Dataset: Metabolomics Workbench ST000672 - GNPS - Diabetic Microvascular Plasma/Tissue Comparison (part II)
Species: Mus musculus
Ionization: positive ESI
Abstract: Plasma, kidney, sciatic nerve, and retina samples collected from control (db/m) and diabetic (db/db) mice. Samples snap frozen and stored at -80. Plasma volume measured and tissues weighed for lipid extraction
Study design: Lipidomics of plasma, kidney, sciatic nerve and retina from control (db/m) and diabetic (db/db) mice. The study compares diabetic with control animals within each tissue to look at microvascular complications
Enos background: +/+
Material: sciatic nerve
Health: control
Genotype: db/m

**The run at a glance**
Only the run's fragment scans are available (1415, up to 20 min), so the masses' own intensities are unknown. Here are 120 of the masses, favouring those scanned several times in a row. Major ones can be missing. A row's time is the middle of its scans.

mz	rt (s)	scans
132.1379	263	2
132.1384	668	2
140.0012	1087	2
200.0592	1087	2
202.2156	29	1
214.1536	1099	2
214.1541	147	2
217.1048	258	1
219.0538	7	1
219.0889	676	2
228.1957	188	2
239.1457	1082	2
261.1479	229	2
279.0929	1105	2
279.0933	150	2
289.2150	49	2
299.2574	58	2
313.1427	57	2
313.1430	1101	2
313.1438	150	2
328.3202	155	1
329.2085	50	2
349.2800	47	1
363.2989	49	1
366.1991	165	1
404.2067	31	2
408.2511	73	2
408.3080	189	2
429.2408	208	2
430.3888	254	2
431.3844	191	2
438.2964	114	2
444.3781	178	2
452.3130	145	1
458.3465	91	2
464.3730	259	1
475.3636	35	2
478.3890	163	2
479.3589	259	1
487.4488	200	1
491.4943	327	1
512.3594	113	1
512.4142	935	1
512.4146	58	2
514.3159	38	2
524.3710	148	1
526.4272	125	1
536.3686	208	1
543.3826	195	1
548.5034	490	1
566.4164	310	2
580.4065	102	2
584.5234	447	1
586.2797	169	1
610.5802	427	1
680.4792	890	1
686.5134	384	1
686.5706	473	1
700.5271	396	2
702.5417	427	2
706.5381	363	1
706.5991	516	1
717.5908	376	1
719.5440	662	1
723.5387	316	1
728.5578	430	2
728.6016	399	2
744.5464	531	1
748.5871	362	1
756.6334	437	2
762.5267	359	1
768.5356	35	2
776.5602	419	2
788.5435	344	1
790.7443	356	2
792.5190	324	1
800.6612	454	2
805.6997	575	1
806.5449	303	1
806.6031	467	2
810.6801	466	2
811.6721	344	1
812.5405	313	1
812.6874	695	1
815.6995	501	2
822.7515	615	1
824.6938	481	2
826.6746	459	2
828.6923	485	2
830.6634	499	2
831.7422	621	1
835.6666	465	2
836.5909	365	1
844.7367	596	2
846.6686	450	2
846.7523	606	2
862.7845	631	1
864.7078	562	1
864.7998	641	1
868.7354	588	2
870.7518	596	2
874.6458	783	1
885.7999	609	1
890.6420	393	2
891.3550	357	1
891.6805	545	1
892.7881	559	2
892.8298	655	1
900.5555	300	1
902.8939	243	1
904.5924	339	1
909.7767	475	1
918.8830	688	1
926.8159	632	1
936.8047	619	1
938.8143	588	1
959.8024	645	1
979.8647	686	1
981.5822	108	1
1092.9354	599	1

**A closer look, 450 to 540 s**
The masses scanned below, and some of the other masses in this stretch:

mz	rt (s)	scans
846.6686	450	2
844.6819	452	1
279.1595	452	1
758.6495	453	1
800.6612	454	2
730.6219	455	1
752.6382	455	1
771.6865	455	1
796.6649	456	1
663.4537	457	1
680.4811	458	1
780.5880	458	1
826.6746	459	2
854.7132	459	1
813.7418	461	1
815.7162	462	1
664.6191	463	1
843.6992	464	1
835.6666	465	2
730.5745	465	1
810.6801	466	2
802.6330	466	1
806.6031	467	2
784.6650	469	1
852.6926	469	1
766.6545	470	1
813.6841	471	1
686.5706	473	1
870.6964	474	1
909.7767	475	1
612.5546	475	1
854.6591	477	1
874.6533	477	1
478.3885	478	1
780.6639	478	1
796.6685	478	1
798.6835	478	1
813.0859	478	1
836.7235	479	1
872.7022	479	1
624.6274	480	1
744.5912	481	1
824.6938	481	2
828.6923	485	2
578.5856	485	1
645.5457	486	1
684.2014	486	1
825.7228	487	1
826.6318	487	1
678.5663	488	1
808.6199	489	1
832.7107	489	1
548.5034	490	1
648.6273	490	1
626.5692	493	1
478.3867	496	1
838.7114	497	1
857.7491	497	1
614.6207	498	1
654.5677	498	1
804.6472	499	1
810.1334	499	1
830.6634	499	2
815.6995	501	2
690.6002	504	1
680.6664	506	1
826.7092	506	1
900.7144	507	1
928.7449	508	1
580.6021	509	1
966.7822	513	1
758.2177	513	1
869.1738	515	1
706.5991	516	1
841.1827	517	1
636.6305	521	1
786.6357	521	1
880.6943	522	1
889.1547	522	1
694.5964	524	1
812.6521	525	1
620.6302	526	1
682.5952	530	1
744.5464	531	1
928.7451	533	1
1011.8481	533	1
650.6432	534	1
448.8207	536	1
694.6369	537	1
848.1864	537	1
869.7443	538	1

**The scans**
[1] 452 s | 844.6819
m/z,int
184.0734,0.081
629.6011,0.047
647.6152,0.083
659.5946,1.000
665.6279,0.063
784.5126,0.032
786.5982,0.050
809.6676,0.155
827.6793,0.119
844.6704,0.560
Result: Composition C48H94NO10+; not identified further. This scan alone may not settle the call.

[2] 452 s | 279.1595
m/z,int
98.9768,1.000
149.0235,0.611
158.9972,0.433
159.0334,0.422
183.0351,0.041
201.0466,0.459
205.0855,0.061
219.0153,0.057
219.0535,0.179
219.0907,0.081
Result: Likely calcium adduct ion: CaC10H27N2O4+.

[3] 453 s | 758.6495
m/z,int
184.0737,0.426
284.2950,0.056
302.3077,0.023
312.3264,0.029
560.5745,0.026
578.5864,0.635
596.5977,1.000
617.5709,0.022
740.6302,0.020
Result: Losses from the precursor: C6H10O5 to 596.5977, C6H12O6 to 578.5864.

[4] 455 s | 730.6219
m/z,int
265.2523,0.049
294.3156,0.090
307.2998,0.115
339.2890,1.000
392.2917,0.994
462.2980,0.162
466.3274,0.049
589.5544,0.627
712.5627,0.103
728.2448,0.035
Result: Formula candidates: C42H84NO8+, score 0.21.

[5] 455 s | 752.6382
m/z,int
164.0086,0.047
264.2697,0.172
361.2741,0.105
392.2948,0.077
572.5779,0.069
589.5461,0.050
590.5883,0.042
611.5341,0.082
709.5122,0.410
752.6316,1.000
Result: Composition C45H86NO7+; not identified further. Another ion of the same compound would help confirm this.

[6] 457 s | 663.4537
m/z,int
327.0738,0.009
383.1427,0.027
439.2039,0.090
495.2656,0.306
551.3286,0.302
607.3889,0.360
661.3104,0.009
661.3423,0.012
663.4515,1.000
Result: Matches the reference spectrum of Tris(2,4-di-tert-butylphenyl)phosphate. Formula C42H63O4P, ion [M+H]+, structure c1(C(C)(C)C)ccc(OP(=O)(Oc2ccc(C(C)(C)C)cc2C(C)(C)C)Oc2ccc(C(C)(C)C)cc2C(C)(C)C)c(C(C)(C)C)c1. Compound class: Organic phosphoric acids and derivatives.
Fragment ions: 663.4515 C42H64O4P+ (precursor); 551.3286 C34H48O4P+; 495.2656 C30H40O4P+; 439.2039 C26H32O4P+; 383.1427 C22H24O4P+

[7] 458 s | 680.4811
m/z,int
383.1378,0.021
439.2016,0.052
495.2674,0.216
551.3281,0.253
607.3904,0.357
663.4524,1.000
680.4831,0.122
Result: Comes out with scan 6, and the two masses fit one molecule, C42H63O4P, as [M+H]+ there and [M+NH4]+ here. Likely Tris(2,4-di-tert-butylphenyl)phosphate, CC(C)(C)c1ccc(OP(=O)(Oc2ccc(C(C)(C)C)cc2C(C)(C)C)Oc2ccc(C(C)(C)C)cc2C(C)(C)C)c(C(C)(C)C)c1 or a close isomer (C42H63O4P, [M+NH4]+). Class: Organic phosphoric acids and derivatives.
Candidates for C42H63O4P [M+NH4]+, with the chance of each: Tris(2,4-di-tert-butylphenyl)phosphate, CC(C)(C)c1ccc(OP(=O)(Oc2ccc(C(C)(C)C)cc2C(C)(C)C)Oc2ccc(C(C)(C)C)cc2C(C)(C)C)c(C(C)(C)C)c1: 0.36; tris(3,5-ditert-butylphenyl) phosphate, CC(C)(C)c1cc(OP(=O)(Oc2cc(C(C)(C)C)cc(C(C)(C)C)c2)Oc2cc(C(C)(C)C)cc(C(C)(C)C)c2)cc(C(C)(C)C)c1: 0.04; something else: 0.60
Fragment ions: 680.4831 C42H67NO4P+ (precursor); 663.4524 C42H64O4P+; 607.3904 C38H56O4P+; 551.3281 C34H48O4P+; 495.2674 C30H40O4P+

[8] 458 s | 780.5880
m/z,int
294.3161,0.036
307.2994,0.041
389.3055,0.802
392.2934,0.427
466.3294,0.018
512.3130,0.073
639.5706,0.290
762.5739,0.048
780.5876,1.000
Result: Tentatively the lipid PE O-40:5 (C45H82NO7P, [M+H]+).
Fragment ions: 780.5876 C45H83NO7P+ (precursor); 639.5706 C43H75O3+; 512.3130 C27H47NO6P+; 392.2934 C20H43NO4P+; 389.3055 C25H41O3+; 307.2994 C21H39O+; 294.3161 C20H40N+

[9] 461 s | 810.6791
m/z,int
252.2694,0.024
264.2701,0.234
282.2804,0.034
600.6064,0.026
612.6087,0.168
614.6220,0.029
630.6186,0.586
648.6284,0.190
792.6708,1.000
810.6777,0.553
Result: Tentative: HexCer 18:1;O2/24:1 (C48H91NO8, [M+H]+). Class: hexosylceramide.
Fragment ions: 810.6777 C48H92NO8+ (precursor); 792.6708 C48H90NO7+; 630.6186 C42H80NO2+; 614.6220 C42H80NO+; 612.6087 C42H78NO+; 600.6064 C41H78NO+; 282.2804 C18H36NO+; 264.2701 C18H34N+; 252.2694 C17H34N+

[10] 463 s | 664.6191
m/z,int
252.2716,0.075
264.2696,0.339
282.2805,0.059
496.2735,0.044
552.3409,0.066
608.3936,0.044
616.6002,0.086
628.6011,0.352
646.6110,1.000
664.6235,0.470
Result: Losses from the precursor: H2O to 646.6110, 2 H2O to 628.6011.

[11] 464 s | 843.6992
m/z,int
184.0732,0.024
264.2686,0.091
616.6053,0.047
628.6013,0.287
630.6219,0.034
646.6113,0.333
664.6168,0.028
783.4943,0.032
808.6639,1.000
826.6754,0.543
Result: [M+NH4]+ of HexCer 42:2;O3, C48H91NO9.
Fragment ions: 826.6754 C48H92NO9+; 808.6639 C48H90NO8+; 646.6113 C42H80NO3+; 616.6053 C41H78NO2+; 264.2686 C18H34N+

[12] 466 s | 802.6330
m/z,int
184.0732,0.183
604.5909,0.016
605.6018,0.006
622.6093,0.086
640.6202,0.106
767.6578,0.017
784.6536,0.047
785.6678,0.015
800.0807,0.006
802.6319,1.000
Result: Level 3: PC 37:1 | C45H88NO8P | [M+H]+.
Fragment ions: 802.6319 C45H89NO8P+ (precursor); 184.0732 C5H15NO4P+

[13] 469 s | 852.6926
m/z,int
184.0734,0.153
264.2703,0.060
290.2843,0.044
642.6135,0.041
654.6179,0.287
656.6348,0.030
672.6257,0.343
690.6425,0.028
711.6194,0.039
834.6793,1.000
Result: Ion C50H94NO9+, likely [M+H]+ of C50H93NO9; structure open. Class: Sphingolipids.
Fragment ions: 834.6793 C50H92NO8+; 654.6179 C44H80NO2+; 290.2843 C20H36N+; 264.2703 C18H34N+

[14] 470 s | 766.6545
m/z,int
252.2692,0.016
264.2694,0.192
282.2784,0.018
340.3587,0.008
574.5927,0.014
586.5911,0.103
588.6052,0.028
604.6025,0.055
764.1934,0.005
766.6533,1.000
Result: Composition C46H88NO7+; not identified further.
Fragment ions: 766.6533 C46H88NO7+ (precursor); 604.6025 C40H78NO2+; 586.5911 C40H76NO+; 574.5927 C39H76NO+; 340.3587 C22H46NO+; 282.2784 C18H36NO+; 264.2694 C18H34N+; 252.2692 C17H34N+

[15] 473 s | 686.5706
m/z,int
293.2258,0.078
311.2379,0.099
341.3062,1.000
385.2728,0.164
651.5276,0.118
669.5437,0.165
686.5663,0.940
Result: [M+NH4]+ of DG 18:0_22:6, C43H72O5; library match, given at the level the spectrum supports. Belongs to diacylglycerol.
Fragment ions: 686.5663 C43H76NO5+ (precursor); 385.2728 C25H37O3+; 341.3062 C21H41O3+

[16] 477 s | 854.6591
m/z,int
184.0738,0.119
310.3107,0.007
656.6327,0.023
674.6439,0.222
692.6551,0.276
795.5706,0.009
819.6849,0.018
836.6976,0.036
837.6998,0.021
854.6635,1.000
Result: Best ion formula, uncertain: C47H94NNaO8P+. Another ion of the same compound would help confirm this.

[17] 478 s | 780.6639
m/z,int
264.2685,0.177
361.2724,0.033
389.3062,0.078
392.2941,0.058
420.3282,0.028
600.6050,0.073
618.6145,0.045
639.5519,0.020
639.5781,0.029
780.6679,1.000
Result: Ion C47H90NO7+, likely [M+H-H2O]+ of C47H91NO8; structure open.
Fragment ions: 780.6679 C47H90NO7+ (precursor); 618.6145 C45H78+•; 420.3282 C29H42NO+; 392.2941 C27H38NO+; 389.3062 C25H41O3+; 264.2685 C18H34N+

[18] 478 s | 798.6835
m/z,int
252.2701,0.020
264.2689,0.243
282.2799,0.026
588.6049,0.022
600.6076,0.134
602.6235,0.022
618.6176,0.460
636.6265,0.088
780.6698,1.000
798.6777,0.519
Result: Formula only (level 4): C47H91NO8, [M+H]+.
Fragment ions: 798.6777 C47H92NO8+ (precursor); 780.6698 C47H90NO7+; 618.6176 C41H80NO2+; 600.6076 C41H78NO+; 264.2689 C18H34N+

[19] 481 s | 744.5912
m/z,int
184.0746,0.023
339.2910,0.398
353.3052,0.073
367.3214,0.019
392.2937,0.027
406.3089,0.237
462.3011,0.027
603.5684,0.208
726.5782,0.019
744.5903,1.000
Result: Composition C42H83NO7P+; not identified further. Class: Glycerophospholipids.
Fragment ions: 744.5903 C42H83NO7P+ (precursor); 726.5782 C42H81NO6P+; 462.3011 C23H45NO6P+; 406.3089 C21H45NO4P+; 367.3214 C23H43O3+; 353.3052 C22H41O3+; 339.2910 C21H39O3+; 184.0746 C5H15NO4P+

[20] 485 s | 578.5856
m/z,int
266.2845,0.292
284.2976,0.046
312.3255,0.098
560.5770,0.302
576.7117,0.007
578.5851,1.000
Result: Composition C38H76NO2+; not identified further.
Fragment ions: 578.5851 C38H76NO2+ (precursor); 560.5770 C38H74NO+; 312.3255 C20H42NO+; 266.2845 C18H36N+

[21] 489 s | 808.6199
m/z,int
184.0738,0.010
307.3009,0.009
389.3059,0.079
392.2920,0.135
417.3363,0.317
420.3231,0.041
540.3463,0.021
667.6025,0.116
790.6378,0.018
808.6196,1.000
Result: Ion C47H87NO7P+, likely [M+H]+ of C47H86NO7P; structure open. Class: Glycerophospholipids.
Fragment ions: 808.6196 C47H87NO7P+ (precursor); 667.6025 C45H79O3+; 540.3463 C29H51NO6P+; 420.3231 C22H47NO4P+; 417.3363 C27H45O3+; 392.2920 C20H43NO4P+; 389.3059 C25H41O3+

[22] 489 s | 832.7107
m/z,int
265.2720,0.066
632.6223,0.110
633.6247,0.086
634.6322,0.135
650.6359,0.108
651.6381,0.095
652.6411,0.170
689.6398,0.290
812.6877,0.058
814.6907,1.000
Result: Probably HexCer 42:0;O3, C48H95NO9, as [M+H]+. What was isolated is the M+2 isotope of that ion.

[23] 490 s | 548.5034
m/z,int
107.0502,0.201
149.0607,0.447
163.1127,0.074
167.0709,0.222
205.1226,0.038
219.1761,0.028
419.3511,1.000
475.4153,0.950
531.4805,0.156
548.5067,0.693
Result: Composition C35H66NO3+; not identified further. Class: Fatty Acyls.
Fragment ions: 548.5067 C35H66NO3+ (precursor); 531.4805 C35H63O3+; 475.4153 C31H55O3+; 419.3511 C27H47O3+; 167.0709 C9H11O3+; 163.1127 C11H15O+; 149.0607 C9H9O2+; 107.0502 C7H7O+

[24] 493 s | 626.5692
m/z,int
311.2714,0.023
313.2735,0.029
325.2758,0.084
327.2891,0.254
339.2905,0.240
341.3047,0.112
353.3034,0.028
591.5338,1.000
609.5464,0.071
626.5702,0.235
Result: Level 3: DG 35:1 | C38H72O5 | [M+NH4]+. Only the total of carbons and double bonds is known.
Fragment ions: 626.5702 C38H76NO5+ (precursor); 609.5464 C38H73O5+; 591.5338 C38H71O4+; 341.3047 C21H41O3+; 339.2905 C21H39O3+; 327.2891 C20H39O3+; 325.2758 C20H37O3+

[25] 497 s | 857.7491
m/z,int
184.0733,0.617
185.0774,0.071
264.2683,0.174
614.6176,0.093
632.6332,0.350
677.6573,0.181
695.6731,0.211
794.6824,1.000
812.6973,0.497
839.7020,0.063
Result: sphingomyelin; SM 45:1;O2; C50H101N2O6P; [M+H]+.
Fragment ions: 794.6824 C48H93NO5P+; 695.6731 C48H87O2+; 632.6332 C42H82NO2+; 264.2683 C18H34N+; 184.0733 C5H15NO4P+

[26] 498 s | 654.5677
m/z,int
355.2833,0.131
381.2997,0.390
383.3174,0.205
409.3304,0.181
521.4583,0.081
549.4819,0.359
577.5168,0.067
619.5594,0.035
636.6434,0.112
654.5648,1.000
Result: Level 3: TG 36:1 | C39H72O6 | [M+NH4]+.
Fragment ions: 654.5648 C39H76NO6+ (precursor); 521.4583 C33H61O4+; 409.3304 C25H45O4+; 383.3174 C23H43O4+; 381.2997 C23H41O4+; 355.2833 C21H39O4+

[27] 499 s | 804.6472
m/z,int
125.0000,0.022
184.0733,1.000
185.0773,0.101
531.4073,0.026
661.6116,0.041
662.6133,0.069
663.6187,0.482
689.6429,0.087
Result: phosphatidylcholine; PC 37:0; C45H90NO8P; [M+H]+. Sum composition; the individual chains are not resolved.
Fragment ions: 661.6116 C43H81O4+; 184.0733 C5H15NO4P+

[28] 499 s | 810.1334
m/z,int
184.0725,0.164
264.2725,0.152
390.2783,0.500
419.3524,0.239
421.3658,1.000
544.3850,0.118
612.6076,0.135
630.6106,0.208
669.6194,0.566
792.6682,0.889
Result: Best ion formula, uncertain: C23H39N7O17P3S+.

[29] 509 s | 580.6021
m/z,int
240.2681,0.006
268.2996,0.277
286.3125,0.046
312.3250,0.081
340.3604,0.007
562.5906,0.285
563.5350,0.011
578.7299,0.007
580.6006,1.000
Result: Ion C38H78NO2+, likely [M+H]+ of C38H77NO2; structure open.
Candidates for C38H77NO2 [M+H]+, with the chance of each: N-[(2S,3R)-3-hydroxyoctadecan-2-yl]icosanamide, CCCCCCCCCCCCCCCCCCCC(=O)NC(C)C(O)CCCCCCCCCCCCCCC: 0.29; N-(1-hydroxyoctadecan-2-yl)icosanamide, CCCCCCCCCCCCCCCCCCCC(=O)NC(CO)CCCCCCCCCCCCCCCC: 0.10; something else: 0.61
Fragment ions: 580.6006 C38H78NO2+ (precursor); 562.5906 C38H76NO+; 312.3250 C20H42NO+; 286.3125 C18H40NO+; 268.2996 C18H38N+

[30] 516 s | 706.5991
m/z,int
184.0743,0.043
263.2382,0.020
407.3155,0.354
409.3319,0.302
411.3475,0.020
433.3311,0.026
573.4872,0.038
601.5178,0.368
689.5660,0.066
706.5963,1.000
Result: Ion C43H80NO6+, likely [M+NH4]+ of C43H76O6; structure open. Class: Glycerolipids.
Fragment ions: 706.5963 C43H80NO6+ (precursor); 601.5178 C39H69O4+; 573.4872 C37H65O4+; 433.3311 C27H45O4+; 411.3475 C25H47O4+; 409.3319 C25H45O4+; 407.3155 C25H43O4+; 263.2382 C18H31O+

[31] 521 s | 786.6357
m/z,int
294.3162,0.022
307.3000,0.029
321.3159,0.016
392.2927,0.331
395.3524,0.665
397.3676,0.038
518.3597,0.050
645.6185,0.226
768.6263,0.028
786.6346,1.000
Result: Ion C45H89NO7P+, likely [M+H]+ of C45H88NO7P; structure open. Class: Glycerophospholipids.
Fragment ions: 786.6346 C45H89NO7P+ (precursor); 768.6263 C45H87NO6P+; 645.6185 C43H81O3+; 518.3597 C27H53NO6P+; 397.3676 C25H49O3+; 395.3524 C25H47O3+; 392.2927 C20H43NO4P+; 307.3000 C21H39O+

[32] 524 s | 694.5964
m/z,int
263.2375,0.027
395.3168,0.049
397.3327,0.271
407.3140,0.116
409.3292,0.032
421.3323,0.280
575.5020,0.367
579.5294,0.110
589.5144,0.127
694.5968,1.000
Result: Ion C42H80NO6+, likely [M+NH4]+ of C42H76O6; structure open. Class: Glycerolipids.
Fragment ions: 694.5968 C42H80NO6+ (precursor); 575.5020 C37H67O4+; 421.3323 C26H45O4+; 397.3327 C24H45O4+; 395.3168 C24H43O4+; 263.2375 C18H31O+

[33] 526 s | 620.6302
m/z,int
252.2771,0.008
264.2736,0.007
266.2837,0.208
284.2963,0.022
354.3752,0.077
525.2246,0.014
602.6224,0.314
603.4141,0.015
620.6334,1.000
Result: Composition C41H82NO2+; not identified further. Class: Sphingolipids.
Fragment ions: 620.6334 C41H82NO2+ (precursor); 602.6224 C41H80NO+; 354.3752 C23H48NO+; 284.2963 C18H38NO+; 266.2837 C18H36N+

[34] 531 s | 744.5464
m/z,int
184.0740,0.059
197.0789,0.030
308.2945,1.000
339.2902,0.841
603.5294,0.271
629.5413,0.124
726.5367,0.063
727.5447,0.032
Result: Composition C41H79NO8P+; not identified further. Class: Glycerophospholipids.
Fragment ions: 629.5413 C40H71NO4+•; 339.2902 C21H39O3+; 308.2945 C20H38NO+; 184.0740 C5H15NO4P+

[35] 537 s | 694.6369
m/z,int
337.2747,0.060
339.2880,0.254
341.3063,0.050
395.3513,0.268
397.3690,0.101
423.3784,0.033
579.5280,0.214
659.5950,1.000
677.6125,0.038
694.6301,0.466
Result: Lipid: DG 40:2 (C43H80O5, [M+NH4]+). Sum composition; the individual chains are not resolved.
Fragment ions: 694.6301 C43H84NO5+ (precursor); 659.5950 C43H79O4+; 397.3690 C25H49O3+; 395.3513 C25H47O3+; 341.3063 C21H41O3+; 337.2747 C21H37O3+

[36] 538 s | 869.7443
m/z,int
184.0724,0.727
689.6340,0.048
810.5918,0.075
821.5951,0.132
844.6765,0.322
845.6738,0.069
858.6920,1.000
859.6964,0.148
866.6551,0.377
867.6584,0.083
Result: Best ion formula, uncertain: C51H102N2O6P+.

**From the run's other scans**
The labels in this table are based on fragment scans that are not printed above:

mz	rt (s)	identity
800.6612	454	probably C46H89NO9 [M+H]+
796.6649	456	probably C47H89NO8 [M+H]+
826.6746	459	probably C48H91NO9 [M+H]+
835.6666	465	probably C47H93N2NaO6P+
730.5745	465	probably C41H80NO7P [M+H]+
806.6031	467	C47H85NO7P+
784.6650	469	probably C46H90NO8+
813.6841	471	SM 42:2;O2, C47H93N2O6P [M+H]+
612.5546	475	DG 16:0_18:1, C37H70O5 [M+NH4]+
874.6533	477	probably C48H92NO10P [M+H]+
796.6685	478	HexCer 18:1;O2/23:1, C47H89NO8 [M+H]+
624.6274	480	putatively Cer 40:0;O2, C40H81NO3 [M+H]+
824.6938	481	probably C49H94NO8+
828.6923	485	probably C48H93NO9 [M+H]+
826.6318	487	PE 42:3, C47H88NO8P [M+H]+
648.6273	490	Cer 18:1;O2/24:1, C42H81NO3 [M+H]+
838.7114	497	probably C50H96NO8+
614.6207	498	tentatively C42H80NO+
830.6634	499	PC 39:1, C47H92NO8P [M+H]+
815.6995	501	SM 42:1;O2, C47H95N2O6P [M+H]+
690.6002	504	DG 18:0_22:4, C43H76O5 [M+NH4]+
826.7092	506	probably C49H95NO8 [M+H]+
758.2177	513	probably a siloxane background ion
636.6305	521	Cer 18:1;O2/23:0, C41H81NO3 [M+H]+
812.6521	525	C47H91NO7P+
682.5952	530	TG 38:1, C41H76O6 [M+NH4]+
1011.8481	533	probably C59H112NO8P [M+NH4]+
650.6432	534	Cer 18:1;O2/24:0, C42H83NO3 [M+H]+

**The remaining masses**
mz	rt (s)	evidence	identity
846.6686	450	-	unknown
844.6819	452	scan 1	probably C48H94NO10+
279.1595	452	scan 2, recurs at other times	probably a calcium adduct ion (perhaps background, or a peak's tail)
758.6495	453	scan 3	unknown
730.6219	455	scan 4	unknown
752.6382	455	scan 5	probably C45H86NO7+
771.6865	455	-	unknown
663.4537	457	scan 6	putatively Tris(2,4-di-tert-butylphenyl)phosphate, C42H63O4P [M+H]+, usually a lab contaminant
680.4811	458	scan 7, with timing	probably [M+NH4]+ of the molecule that gives 663.4537 (putatively Tris(2,4-di-tert-butylphenyl)phosphate), usually a lab contaminant
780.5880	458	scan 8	tentatively PE O-40:5, C45H82NO7P [M+H]+
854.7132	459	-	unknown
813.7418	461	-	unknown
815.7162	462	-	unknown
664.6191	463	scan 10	unknown
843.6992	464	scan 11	HexCer 42:2;O3, C48H91NO9 [M+NH4]+
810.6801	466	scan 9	tentatively HexCer 18:1;O2/24:1 or an isomer, C48H91NO8 [M+H]+
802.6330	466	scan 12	PC 37:1, C45H88NO8P [M+H]+
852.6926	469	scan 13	probably C50H93NO9 [M+H]+
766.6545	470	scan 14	C46H88NO7+
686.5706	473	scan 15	putatively DG 18:0_22:6, C43H72O5 [M+NH4]+
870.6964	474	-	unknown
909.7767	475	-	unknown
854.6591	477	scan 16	tentatively C47H94NNaO8P+
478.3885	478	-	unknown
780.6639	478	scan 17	probably C47H91NO8 [M+H-H2O]+
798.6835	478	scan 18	probably C47H91NO8 [M+H]+
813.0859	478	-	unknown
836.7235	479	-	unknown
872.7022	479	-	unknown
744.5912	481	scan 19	C42H83NO7P+
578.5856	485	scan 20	C38H76NO2+
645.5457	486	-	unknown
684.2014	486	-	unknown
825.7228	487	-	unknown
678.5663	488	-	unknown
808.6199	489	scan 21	probably C47H86NO7P [M+H]+
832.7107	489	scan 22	perhaps an isotope peak of C48H96NO9+
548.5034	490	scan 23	C35H66NO3+
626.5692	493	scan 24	DG 35:1, C38H72O5 [M+NH4]+
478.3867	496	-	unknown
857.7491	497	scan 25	SM 45:1;O2, C50H101N2O6P [M+H]+
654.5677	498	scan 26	TG 36:1, C39H72O6 [M+NH4]+
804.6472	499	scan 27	PC 37:0, C45H90NO8P [M+H]+
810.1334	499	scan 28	tentatively C23H39N7O17P3S+
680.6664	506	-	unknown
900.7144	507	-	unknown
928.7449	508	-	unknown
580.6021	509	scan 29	probably C38H77NO2 [M+H]+
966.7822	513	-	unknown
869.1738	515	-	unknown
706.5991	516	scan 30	probably C43H76O6 [M+NH4]+
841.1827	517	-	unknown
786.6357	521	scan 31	probably C45H88NO7P [M+H]+
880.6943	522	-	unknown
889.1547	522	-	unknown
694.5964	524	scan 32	probably C42H76O6 [M+NH4]+
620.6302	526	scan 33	C41H82NO2+
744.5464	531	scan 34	C41H79NO8P+
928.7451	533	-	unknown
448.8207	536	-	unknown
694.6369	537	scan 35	DG 40:2, C43H80O5 [M+NH4]+
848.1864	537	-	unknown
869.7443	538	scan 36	tentatively C51H102N2O6P+

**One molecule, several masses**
- At 457 s, 2 masses probably come from one molecule, putatively Tris(2,4-di-tert-butylphenyl)phosphate (C42H63O4P), usually a lab contaminant: 663.4537 [M+H]+ and 680.4811 [M+NH4]+.